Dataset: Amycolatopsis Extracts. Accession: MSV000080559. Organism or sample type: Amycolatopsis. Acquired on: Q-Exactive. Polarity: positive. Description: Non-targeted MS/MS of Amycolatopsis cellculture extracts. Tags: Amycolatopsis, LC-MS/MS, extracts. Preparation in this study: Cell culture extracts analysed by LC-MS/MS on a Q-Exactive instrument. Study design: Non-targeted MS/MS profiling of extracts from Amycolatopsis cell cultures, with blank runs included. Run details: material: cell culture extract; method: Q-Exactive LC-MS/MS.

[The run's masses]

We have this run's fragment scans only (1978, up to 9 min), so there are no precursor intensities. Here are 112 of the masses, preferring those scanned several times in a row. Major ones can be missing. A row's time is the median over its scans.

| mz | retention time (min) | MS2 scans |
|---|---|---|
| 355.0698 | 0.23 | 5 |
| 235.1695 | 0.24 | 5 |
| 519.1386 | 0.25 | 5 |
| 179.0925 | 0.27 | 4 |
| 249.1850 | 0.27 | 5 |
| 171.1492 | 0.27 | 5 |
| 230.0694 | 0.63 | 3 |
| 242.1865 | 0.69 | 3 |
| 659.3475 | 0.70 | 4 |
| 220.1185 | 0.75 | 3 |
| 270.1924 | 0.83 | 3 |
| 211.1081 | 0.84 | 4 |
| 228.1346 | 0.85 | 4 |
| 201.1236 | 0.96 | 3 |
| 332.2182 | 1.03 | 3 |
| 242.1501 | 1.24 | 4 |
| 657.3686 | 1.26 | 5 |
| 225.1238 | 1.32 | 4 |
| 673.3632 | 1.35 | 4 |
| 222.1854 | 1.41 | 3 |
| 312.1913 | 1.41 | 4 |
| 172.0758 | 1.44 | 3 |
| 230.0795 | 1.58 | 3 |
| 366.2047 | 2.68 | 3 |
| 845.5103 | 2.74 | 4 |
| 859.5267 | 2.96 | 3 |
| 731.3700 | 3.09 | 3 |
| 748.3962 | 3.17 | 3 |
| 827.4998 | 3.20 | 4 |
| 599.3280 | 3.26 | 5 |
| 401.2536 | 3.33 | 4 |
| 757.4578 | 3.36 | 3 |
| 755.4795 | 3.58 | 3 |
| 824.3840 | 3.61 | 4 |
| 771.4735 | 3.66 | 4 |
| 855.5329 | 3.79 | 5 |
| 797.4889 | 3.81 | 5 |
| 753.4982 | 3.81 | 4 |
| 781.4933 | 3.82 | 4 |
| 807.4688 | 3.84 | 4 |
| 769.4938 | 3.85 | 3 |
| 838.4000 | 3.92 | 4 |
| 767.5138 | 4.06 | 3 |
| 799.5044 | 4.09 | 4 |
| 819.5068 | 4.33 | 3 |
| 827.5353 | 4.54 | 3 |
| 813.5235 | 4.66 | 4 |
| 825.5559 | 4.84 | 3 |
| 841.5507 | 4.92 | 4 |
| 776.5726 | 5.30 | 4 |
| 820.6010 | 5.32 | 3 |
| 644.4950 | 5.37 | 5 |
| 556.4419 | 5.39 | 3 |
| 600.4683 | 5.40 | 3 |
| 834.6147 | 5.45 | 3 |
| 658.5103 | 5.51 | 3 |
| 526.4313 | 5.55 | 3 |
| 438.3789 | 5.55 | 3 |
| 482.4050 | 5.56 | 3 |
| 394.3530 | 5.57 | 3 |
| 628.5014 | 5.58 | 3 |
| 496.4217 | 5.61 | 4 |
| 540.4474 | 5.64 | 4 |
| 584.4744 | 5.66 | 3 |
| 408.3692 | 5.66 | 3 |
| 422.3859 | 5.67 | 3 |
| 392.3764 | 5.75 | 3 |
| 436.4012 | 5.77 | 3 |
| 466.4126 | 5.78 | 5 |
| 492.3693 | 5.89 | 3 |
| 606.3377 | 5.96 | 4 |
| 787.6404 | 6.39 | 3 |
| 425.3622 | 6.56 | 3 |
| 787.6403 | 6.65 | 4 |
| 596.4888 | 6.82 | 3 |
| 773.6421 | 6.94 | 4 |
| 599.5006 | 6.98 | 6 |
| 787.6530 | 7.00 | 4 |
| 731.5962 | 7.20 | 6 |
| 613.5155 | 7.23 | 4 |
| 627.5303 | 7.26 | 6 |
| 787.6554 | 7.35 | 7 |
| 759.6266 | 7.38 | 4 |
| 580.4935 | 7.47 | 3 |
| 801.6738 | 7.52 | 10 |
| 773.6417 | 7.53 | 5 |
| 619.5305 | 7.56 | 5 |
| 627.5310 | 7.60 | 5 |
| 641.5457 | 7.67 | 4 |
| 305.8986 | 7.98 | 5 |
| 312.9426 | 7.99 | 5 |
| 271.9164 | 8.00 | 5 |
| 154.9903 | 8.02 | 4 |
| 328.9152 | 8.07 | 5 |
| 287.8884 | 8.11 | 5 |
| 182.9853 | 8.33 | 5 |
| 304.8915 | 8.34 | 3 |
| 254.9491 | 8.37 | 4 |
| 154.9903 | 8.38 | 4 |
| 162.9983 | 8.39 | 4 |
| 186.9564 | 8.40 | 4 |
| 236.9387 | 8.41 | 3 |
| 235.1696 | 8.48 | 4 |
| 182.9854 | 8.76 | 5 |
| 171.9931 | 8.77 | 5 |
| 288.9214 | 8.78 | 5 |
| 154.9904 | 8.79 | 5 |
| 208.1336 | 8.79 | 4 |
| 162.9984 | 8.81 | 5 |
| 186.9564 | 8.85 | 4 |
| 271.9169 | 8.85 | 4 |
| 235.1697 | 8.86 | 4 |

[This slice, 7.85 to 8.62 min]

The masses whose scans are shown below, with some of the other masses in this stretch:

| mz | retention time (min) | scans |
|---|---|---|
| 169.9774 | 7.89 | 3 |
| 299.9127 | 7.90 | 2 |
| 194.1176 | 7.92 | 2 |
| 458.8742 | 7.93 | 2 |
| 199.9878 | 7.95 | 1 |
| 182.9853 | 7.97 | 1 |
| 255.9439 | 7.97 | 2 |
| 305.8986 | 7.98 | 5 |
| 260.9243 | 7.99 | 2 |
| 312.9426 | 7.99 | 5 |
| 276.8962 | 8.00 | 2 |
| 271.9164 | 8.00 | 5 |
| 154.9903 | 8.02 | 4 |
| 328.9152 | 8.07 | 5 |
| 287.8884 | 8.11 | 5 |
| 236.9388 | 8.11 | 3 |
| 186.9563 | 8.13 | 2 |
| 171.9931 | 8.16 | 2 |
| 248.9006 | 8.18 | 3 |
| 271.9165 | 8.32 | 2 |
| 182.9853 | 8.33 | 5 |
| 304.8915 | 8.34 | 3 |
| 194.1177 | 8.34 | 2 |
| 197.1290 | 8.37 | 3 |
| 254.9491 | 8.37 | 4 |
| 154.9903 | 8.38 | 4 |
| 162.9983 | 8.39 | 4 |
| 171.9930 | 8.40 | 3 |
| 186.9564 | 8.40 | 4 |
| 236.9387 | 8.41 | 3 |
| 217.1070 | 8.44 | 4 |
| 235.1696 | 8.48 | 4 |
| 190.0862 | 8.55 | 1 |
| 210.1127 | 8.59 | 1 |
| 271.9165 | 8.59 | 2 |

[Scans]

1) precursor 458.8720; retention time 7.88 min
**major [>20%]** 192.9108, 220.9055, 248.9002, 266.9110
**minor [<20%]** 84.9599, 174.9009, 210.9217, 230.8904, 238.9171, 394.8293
Likely inorganic or metal-containing ion.

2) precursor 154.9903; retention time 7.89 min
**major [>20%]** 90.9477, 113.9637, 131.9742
Likely inorganic or metal-containing ion.

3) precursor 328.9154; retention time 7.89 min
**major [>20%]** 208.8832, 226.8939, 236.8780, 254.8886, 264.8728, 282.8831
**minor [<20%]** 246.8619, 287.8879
Likely inorganic or metal-containing ion.

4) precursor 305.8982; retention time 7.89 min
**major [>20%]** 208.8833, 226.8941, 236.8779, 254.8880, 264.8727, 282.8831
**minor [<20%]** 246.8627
Likely inorganic or metal-containing ion.

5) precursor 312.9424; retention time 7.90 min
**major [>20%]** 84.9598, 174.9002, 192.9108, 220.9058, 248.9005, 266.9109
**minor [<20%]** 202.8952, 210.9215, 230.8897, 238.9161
Likely inorganic or metal-containing ion.

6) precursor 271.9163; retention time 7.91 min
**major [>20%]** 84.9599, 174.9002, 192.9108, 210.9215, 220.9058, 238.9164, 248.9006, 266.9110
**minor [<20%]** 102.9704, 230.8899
Likely inorganic or metal-containing ion.

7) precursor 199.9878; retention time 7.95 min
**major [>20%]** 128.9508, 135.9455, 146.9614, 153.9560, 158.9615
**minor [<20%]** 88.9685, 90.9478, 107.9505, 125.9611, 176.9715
Likely inorganic or metal-containing ion.

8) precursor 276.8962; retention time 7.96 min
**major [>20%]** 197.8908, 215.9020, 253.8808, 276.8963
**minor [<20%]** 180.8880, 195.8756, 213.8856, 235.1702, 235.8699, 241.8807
Likely inorganic or metal-containing ion.

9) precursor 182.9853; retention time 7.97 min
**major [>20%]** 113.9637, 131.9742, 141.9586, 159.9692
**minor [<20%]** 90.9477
Likely inorganic or metal-containing ion.

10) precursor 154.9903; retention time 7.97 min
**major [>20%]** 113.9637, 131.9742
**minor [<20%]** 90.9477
Likely inorganic or metal-containing ion.

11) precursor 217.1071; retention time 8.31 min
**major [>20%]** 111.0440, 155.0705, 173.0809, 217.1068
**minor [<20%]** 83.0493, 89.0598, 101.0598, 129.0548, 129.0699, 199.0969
Tentatively Lactone G (AA-DEG), O=C1CCCCC(=O)OCCOCCO1 or a related isomer (C10H16O5, [M+H]+).
Peak formulas, by exact mass:
- m/z 83.0493 C5H7O+ (loss of C5H10O4)
- m/z 89.0598 C4H9O2+ (loss of C6H8O3)
- m/z 101.0598 C5H9O2+ (loss of C5H8O3)
- m/z 111.0440 C6H7O2+ (loss of C4H10O3)
- m/z 129.0548 C6H9O3+ (loss of C4H8O2)
- m/z 155.0705 C8H11O3+ (loss of C2H6O2)
- m/z 173.0809 C8H13O4+ (loss of C2H4O)
- m/z 199.0969 C10H15O4+ (loss of H2O)
- m/z 217.1068 C10H17O5+ (precursor)
Candidates for C10H16O5 [M+H]+, with the chance of each:
- Lactone G (AA-DEG), O=C1CCCCC(=O)OCCOCCO1 (0.31)
- other (0.69)

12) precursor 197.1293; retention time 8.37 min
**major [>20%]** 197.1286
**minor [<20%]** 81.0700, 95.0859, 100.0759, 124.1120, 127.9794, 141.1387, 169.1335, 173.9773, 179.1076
Best ion formula, uncertain: C10H17N2O2+. This scan alone may not settle the call.
Peak formulas, by exact mass:
- m/z 81.0700 C6H9+ (loss of C4H8N2O2)
- m/z 95.0859 C7H11+ (loss of C3H6N2O2)
- m/z 100.0759 C5H10NO+ (loss of C5H7NO)
- m/z 124.1120 C8H14N+ (loss of C2H3NO2)
- m/z 141.1387 C8H17N2+ (loss of C2O2)
- m/z 169.1335 C9H17N2O+ (loss of CO)
- m/z 197.1286 C10H17N2O2+ (precursor)

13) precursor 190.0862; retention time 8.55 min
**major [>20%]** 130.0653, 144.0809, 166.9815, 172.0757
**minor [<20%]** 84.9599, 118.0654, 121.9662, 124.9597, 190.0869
C11H12NO2+; most likely C11H11NO2 as [M+H]+. No structure assigned. Likely class: Indoles and derivatives.
Peak formulas, by exact mass:
- m/z 118.0654 C8H8N+ (loss of C3H4O2)
- m/z 130.0653 C9H8N+ (loss of C2H4O2)
- m/z 144.0809 C10H10N+ (loss of CH2O2)
- m/z 172.0757 C11H10NO+ (loss of H2O)
- m/z 190.0869 C11H12NO2+ (precursor)
Candidates for C11H11NO2 [M+H]+, with the chance of each:
- Indole-3-propionic acid, O=C(O)CCc1c[nH]c2ccccc12 (0.15)
- other (0.85)

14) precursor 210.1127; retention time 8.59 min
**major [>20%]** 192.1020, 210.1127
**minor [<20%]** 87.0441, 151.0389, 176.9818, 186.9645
Composition C11H16NO3+; not identified further.
Peak formulas, by exact mass:
- m/z 87.0441 C4H7O2+ (loss of C7H9NO)
- m/z 151.0389 C8H7O3+ (loss of C3H9N)
- m/z 192.1020 C11H14NO2+ (loss of H2O)
- m/z 210.1127 C11H16NO3+ (precursor)

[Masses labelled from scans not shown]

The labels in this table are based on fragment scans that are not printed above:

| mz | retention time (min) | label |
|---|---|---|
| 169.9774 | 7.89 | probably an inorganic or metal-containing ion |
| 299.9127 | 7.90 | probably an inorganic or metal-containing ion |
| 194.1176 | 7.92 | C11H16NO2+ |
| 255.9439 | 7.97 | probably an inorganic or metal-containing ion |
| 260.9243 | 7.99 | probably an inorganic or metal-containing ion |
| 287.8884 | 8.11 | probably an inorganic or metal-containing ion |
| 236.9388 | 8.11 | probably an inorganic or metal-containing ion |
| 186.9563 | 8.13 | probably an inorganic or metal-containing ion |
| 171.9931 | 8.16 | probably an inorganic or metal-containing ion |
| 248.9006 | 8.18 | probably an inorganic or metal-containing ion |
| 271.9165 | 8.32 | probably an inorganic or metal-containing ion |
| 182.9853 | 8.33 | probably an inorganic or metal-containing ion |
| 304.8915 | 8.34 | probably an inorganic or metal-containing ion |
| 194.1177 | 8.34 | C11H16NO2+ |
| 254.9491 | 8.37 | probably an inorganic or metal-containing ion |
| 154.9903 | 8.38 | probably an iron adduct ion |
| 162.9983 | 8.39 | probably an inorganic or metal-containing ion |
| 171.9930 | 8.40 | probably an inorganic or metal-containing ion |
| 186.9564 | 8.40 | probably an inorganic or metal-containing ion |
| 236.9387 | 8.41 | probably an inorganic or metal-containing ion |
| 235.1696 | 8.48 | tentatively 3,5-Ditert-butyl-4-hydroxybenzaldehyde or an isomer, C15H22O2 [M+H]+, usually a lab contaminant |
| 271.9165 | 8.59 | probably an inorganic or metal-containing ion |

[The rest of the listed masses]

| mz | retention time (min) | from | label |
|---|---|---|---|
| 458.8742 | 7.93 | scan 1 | probably an inorganic or metal-containing ion |
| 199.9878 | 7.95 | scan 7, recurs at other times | probably an inorganic or metal-containing ion (perhaps background, or a peak's tail) |
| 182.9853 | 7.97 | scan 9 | probably an inorganic or metal-containing ion |
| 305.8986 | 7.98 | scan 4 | probably an inorganic or metal-containing ion |
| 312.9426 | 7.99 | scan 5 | probably an inorganic or metal-containing ion |
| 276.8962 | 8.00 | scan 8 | probably an inorganic or metal-containing ion |
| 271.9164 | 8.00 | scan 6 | probably an inorganic or metal-containing ion |
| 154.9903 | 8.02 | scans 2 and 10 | probably an inorganic or metal-containing ion |
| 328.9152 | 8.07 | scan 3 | probably an inorganic or metal-containing ion |
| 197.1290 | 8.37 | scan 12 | tentatively C10H17N2O2+ |
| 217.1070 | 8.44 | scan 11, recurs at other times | tentatively Lactone G (AA-DEG) or an isomer, C10H16O5 [M+H]+, usually a lab contaminant (perhaps background, or a peak's tail) |
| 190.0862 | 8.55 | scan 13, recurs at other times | probably C11H11NO2 [M+H]+ (perhaps background, or a peak's tail) |
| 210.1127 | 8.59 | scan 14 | C11H16NO3+ |